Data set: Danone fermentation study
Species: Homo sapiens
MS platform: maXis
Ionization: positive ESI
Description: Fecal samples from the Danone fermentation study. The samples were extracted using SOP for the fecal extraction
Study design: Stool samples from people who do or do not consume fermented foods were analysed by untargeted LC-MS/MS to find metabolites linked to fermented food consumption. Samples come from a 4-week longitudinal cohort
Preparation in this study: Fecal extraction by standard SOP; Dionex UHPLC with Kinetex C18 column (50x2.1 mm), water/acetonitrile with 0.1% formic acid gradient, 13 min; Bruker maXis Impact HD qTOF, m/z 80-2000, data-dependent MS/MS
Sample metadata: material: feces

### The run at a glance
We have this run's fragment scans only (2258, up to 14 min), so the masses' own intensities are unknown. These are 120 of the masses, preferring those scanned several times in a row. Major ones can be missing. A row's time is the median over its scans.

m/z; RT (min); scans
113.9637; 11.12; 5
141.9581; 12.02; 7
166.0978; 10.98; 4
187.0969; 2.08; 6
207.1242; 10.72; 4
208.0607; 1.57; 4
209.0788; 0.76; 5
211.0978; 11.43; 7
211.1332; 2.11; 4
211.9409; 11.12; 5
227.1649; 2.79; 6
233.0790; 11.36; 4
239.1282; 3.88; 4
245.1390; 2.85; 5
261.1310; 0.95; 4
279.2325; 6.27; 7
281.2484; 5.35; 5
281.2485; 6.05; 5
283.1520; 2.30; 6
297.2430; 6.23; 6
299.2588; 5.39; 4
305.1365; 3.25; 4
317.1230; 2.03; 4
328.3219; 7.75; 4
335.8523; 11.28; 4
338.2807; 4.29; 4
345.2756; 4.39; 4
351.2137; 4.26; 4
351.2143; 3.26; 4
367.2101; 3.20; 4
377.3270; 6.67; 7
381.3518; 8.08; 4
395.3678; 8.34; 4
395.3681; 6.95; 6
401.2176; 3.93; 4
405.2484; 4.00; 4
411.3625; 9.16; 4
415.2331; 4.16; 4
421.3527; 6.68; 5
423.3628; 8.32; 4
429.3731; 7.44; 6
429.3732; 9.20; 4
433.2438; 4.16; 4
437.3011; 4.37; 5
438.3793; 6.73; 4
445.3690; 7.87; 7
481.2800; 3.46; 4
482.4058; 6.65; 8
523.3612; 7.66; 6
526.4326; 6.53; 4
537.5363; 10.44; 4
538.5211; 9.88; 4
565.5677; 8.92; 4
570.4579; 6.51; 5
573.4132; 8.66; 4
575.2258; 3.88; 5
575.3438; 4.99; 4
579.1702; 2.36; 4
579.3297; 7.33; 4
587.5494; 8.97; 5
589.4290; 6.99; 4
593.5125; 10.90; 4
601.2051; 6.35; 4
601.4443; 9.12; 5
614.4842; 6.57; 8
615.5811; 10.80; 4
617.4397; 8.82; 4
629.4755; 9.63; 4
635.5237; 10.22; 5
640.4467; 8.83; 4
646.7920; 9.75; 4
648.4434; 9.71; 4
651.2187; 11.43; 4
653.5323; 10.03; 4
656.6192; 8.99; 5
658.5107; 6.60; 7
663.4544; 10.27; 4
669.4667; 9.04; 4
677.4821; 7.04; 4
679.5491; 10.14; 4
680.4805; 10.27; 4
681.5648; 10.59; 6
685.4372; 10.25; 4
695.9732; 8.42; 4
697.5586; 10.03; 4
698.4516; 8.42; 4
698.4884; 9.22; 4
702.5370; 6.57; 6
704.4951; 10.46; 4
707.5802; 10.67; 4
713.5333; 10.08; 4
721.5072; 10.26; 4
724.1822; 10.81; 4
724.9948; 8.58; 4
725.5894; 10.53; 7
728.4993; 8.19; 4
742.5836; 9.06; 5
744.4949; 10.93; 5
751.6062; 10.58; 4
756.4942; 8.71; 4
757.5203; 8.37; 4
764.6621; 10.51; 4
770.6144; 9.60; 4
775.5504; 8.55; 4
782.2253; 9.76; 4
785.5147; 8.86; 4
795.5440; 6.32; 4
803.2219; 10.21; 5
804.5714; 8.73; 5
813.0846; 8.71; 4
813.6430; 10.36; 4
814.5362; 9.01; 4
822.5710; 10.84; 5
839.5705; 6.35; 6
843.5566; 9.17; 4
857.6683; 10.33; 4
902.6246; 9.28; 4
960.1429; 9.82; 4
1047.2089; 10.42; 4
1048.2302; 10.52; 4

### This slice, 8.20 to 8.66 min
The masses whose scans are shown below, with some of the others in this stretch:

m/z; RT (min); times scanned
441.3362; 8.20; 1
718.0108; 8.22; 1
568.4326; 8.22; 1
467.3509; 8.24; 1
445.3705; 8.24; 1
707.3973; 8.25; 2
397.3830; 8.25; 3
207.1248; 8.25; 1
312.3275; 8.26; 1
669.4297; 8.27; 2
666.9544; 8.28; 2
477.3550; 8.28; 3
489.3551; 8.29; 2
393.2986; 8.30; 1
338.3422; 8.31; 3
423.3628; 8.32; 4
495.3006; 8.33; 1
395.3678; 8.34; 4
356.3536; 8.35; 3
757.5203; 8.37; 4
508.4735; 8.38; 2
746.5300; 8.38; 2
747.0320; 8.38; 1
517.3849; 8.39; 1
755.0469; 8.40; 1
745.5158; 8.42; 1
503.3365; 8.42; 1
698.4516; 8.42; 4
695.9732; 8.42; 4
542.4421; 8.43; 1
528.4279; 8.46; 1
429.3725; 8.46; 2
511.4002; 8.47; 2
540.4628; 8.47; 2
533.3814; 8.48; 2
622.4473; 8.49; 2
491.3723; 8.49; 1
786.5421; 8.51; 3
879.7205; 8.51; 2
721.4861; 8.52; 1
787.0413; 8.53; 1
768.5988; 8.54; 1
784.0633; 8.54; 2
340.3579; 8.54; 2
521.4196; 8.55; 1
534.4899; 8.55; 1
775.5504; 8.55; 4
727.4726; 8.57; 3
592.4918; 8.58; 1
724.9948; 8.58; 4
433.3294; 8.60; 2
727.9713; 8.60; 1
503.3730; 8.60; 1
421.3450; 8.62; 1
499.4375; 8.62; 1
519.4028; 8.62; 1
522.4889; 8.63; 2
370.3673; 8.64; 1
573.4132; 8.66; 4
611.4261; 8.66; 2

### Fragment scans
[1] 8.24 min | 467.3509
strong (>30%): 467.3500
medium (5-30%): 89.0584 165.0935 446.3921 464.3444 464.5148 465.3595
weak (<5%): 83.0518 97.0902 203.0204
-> Composition C29H48NaO3+; not identified further. Another ion of the same compound would help confirm this.

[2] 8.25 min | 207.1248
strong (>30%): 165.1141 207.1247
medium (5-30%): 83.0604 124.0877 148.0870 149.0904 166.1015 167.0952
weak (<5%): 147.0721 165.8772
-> C10H15N4O+; most likely C10H14N4O as [M+H]+. No structure assigned. This scan alone may not settle the call. Confidence 0.86.
Fragment ions: 83.0604 = C4H7N2+; 124.0877 = C6H10N3+; 148.0870 = C8H10N3+; 165.1141 = C8H13N4+; 207.1247 = precursor

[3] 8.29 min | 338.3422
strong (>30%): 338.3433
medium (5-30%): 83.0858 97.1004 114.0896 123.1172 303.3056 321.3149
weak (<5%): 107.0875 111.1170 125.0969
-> Probably FA 22:1 amide, C22H43NO, as [M+H]+. Confidence 0.75.
Fragment ions: 83.0858 = C6H11+; 97.1004 = C7H13+; 111.1170 = C8H15+; 123.1172 = C9H15+; 125.0969 = C8H13O+; 303.3056 = C22H39+; 321.3149 = C22H41O+; 338.3433 = precursor

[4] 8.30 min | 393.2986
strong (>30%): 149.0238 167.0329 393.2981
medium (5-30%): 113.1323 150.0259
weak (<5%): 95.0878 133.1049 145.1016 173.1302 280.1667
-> Best ion formula, uncertain: C24H41O4+. This scan alone may not settle the call. Confidence 0.77.
Fragment ions: 113.1323 = C8H17+; 149.0238 = C8H5O3+; 393.2981 = precursor

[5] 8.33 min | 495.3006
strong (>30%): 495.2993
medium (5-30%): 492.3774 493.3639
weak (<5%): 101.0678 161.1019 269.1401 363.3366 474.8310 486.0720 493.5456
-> Composition C29H45NaO3P+; not identified further. Another ion of the same compound would help confirm this.

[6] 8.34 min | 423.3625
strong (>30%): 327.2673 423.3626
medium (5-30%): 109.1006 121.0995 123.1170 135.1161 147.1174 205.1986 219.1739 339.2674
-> C30H47O+; most likely C30H46O as [M+H]+. No structure assigned. Confidence 0.81.
Fragment ions: 109.1006 = C8H13+; 123.1170 = C9H15+; 135.1161 = C10H15+; 147.1174 = C11H15+; 219.1739 = C15H23O+; 327.2673 = C23H35O+; 339.2674 = C24H35O+; 423.3626 = precursor

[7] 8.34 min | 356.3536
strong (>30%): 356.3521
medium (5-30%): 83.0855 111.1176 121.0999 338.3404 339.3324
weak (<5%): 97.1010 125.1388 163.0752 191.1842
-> Best ion formula, uncertain: C22H46NO2+.

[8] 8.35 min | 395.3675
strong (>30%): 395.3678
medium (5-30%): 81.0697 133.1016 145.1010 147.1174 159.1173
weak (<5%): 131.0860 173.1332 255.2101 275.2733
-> Best ion formula, uncertain: C29H47+. Confidence 0.88.
Structure candidates, most likely first: Ikshusterol, CCC(CCC(C)C1CCC2C3C(O)C=C4CC(O)CCC4(C)C3CCC12C)C(C)C as [M+H-2H2O]+, p=0.19; Stigmast-4-ene-3,6-diol, CCC(CCC(C)C1CCC2C3CC(O)C4=CC(O)CCC4(C)C3CCC12C)C(C)C as [M+H-2H2O]+, p=0.04; CCC(CCC(C)C1CCC2C3C=CC4=CC=CCC4(C)C3CCC12C)C(C)C as [M+H]+, p=0.04; something else, p=0.73
Fragment ions: 81.0697 = C6H9+; 131.0860 = C10H11+; 133.1016 = C10H13+; 145.1010 = C11H13+; 147.1174 = C11H15+; 159.1173 = C12H15+; 173.1332 = C13H17+; 255.2101 = C19H27+; 275.2733 = C20H35+; 395.3678 = precursor

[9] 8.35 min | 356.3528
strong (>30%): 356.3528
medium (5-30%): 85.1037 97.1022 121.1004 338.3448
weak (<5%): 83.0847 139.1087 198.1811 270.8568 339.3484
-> Best ion formula, uncertain: C22H46NO2+.

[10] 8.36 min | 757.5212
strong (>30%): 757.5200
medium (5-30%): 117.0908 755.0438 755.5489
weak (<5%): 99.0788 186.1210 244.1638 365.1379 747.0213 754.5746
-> Best ion formula, uncertain: C41H75NO9P+. What was isolated is the M+1 isotope of that ion.

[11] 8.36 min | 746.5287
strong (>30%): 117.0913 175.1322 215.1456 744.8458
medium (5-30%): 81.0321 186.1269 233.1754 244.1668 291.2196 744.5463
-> Low-mass fragments fit 117.0913 C6H13O2+. No confident formula. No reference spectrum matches.

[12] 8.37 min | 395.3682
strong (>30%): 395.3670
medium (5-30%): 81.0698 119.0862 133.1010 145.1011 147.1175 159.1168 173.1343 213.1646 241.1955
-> Best ion formula, uncertain: C29H47+. Confidence 0.88.
Structure candidates, most likely first: Ikshusterol, CCC(CCC(C)C1CCC2C3C(O)C=C4CC(O)CCC4(C)C3CCC12C)C(C)C as [M+H-2H2O]+, p=0.19; Stigmast-4-ene-3,6-diol, CCC(CCC(C)C1CCC2C3CC(O)C4=CC(O)CCC4(C)C3CCC12C)C(C)C as [M+H-2H2O]+, p=0.04; CCC(CCC(C)C1CCC2C3C=CC4=CC=CCC4(C)C3CCC12C)C(C)C as [M+H]+, p=0.04; something else, p=0.73
Fragment ions: 81.0698 = C6H9+; 119.0862 = C9H11+; 133.1010 = C10H13+; 145.1011 = C11H13+; 147.1175 = C11H15+; 159.1168 = C12H15+; 213.1646 = C16H21+; 241.1955 = C18H25+; 395.3670 = precursor

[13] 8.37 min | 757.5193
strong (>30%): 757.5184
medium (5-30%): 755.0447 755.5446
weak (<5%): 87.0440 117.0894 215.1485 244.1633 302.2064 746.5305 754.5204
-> Low-mass fragments fit 87.0440 C4H7O2+. No confident formula. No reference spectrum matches.

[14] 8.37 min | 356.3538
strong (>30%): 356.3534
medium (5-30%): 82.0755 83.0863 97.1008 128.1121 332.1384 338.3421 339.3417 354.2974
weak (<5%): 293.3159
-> Composition C22H46NO2+; not identified further.

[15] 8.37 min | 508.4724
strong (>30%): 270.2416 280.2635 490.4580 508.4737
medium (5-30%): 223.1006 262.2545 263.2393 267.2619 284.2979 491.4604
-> C32H62NO3+; most likely C32H61NO3 as [M+H]+. No structure assigned.

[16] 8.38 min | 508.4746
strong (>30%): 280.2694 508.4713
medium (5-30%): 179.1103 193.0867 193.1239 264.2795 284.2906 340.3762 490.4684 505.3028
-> Composition C32H62NO3+; not identified further. This scan alone may not settle the call.

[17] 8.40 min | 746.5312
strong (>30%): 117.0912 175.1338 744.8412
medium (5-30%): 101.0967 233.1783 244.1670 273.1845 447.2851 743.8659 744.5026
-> Low-mass fragments fit 117.0912 C6H13O2+, 101.0967 C6H13O+. No confident formula. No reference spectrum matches.

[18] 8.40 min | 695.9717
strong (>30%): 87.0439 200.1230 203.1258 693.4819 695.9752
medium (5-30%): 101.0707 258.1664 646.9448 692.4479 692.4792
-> Low-mass fragments fit 101.0707 C4H9N2O+, 87.0439 C4H7O2+. No confident formula. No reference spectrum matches.

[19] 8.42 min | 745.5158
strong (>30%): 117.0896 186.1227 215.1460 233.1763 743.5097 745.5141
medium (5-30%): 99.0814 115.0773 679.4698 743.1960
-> Low-mass fragments fit 99.0814 C6H11O+. No confident formula. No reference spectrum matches.

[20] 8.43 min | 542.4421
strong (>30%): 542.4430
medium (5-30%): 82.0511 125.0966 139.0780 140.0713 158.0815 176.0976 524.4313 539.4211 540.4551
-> Neutral losses: H2O to 524.4313. Low-mass fragments fit 158.0815 C7H12NO3+, 140.0713 C7H10NO2+, 125.0966 C8H13O+. No confident formula. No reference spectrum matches.

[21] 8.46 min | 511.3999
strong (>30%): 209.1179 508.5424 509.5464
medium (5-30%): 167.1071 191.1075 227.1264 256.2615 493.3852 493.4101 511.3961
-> Best ion formula, uncertain: C30H55O6+.

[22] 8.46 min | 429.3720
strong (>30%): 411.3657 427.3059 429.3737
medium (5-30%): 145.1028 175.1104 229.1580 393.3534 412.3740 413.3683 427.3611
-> Best ion formula, uncertain: C29H49O2+.

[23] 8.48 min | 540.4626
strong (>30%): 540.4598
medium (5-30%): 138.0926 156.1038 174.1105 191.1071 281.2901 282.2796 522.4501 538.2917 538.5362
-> No confident formula. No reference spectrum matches.

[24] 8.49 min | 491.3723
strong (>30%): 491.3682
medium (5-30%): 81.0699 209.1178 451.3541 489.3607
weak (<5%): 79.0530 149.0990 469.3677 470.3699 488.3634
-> Low-mass fragments fit 81.0699 C6H9+. No confident formula. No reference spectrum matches.

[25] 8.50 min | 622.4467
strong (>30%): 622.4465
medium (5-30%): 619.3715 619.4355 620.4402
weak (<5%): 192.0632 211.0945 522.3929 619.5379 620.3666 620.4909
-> No confident formula. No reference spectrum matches.

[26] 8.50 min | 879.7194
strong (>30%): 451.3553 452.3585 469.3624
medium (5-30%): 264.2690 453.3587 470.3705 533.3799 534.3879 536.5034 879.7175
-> Best ion formula, uncertain: C58H96NaO4+.

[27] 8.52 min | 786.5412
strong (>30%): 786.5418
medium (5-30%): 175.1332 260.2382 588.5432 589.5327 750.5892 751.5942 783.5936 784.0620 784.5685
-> Best ion formula, uncertain: C46H77NO7P+. This scan alone may not settle the call.

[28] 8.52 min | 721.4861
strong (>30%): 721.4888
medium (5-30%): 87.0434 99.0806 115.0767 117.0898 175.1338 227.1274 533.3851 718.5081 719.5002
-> Best ion formula, uncertain: C39H70NaO10+. This scan alone may not settle the call.

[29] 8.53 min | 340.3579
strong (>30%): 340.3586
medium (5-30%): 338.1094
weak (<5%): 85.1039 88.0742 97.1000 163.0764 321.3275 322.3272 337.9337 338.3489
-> Composition C22H46NO+; not identified further. This scan alone may not settle the call.

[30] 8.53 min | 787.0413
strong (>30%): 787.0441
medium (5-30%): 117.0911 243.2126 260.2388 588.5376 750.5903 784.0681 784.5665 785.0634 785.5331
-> No confident formula. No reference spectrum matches.

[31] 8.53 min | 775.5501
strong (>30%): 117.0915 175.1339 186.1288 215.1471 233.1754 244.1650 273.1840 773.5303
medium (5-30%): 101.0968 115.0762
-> Low-mass fragments fit 117.0915 C6H13O2+, 115.0762 C6H11O2+, 101.0968 C6H13O+. No confident formula. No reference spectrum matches.

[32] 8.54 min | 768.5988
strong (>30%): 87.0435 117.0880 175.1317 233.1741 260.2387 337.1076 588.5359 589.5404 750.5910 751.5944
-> Tentatively the lipid HexCer 38:3;O3 (C44H81NO9, [M+H]+).

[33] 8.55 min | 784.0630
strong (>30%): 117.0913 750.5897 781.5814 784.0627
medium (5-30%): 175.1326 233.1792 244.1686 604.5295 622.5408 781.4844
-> Low-mass fragments fit 117.0913 C6H13O2+. No confident formula. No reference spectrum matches.

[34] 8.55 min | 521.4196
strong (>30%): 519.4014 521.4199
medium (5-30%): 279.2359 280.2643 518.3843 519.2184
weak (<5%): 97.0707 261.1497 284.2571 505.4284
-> No confident formula. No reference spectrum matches.

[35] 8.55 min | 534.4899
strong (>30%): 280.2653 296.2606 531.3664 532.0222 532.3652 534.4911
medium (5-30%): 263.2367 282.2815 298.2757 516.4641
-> No confident formula. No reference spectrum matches.

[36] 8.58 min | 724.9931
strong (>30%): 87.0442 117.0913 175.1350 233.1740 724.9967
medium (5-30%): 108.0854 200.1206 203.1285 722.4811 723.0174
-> Low-mass fragments fit 117.0913 C6H13O2+, 87.0442 C4H7O2+. No confident formula. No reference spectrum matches.

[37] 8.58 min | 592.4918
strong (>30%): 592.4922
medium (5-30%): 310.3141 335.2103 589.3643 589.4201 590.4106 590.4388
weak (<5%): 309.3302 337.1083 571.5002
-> No confident formula. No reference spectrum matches.

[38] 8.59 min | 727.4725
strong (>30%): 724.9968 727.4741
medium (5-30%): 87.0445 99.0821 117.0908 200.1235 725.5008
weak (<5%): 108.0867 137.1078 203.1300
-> Low-mass fragments fit 137.1078 C8H13N2+, 87.0445 C4H7O2+. No confident formula. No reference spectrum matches.

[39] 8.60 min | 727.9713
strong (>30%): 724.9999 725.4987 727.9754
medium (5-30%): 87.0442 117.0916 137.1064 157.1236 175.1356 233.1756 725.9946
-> Low-mass fragments fit 117.0916 C6H13O2+, 87.0442 C4H7O2+. No confident formula. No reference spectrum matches.

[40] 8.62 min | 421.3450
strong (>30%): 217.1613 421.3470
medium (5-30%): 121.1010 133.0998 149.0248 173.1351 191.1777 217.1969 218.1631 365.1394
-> Best ion formula, uncertain: C30H45O+. This scan alone may not settle the call.

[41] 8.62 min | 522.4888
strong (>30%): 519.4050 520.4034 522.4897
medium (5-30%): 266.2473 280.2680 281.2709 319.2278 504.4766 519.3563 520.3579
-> Best ion formula, uncertain: C33H64NO3+. This scan alone may not settle the call.

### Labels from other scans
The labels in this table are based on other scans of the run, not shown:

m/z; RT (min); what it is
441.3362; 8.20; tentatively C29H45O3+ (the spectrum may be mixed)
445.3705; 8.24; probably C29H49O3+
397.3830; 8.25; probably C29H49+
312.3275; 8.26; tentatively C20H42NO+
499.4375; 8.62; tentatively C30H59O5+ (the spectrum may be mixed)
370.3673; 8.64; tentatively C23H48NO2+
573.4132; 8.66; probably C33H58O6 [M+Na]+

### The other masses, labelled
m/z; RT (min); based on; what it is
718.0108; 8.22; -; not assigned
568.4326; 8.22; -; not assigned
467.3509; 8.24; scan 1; probably C29H48NaO3+
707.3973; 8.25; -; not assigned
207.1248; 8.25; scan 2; probably C10H14N4O [M+H]+
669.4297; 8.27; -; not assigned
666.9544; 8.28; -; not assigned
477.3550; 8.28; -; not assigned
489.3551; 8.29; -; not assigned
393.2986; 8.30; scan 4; tentatively C24H41O4+
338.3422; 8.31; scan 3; likely FA 22:1 amide, C22H43NO [M+H]+, usually a lab contaminant
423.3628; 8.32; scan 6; probably C30H46O [M+H]+
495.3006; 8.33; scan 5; probably C29H45NaO3P+
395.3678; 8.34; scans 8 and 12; tentatively C29H47+
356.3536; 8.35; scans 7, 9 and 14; tentatively C22H46NO2+
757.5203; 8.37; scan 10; perhaps an isotope peak of C41H75NO9P+
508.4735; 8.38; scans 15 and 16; probably C32H61NO3 [M+H]+
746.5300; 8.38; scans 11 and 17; not assigned
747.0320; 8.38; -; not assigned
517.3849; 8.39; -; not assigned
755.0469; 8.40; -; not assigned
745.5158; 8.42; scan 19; not assigned
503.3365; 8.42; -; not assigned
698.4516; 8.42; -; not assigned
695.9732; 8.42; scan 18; not assigned
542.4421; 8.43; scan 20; not assigned
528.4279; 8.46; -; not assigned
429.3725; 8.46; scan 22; tentatively C29H49O2+
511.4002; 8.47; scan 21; tentatively C30H55O6+
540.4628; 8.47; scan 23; not assigned
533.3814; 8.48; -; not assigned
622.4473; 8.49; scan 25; not assigned
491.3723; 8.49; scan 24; not assigned
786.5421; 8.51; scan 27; tentatively C46H77NO7P+
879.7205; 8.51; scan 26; tentatively C58H96NaO4+
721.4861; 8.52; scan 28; tentatively C39H70NaO10+
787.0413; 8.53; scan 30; not assigned
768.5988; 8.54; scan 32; tentatively HexCer 38:3;O3, C44H81NO9 [M+H]+
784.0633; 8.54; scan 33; not assigned
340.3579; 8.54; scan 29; probably C22H46NO+
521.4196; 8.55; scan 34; not assigned
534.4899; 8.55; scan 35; not assigned
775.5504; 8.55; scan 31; not assigned
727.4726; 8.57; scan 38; not assigned
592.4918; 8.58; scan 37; not assigned
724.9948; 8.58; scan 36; not assigned
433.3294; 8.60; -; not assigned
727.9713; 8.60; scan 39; not assigned
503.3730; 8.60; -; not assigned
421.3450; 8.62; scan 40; tentatively C30H45O+
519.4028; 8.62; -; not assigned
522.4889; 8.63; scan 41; tentatively C33H64NO3+
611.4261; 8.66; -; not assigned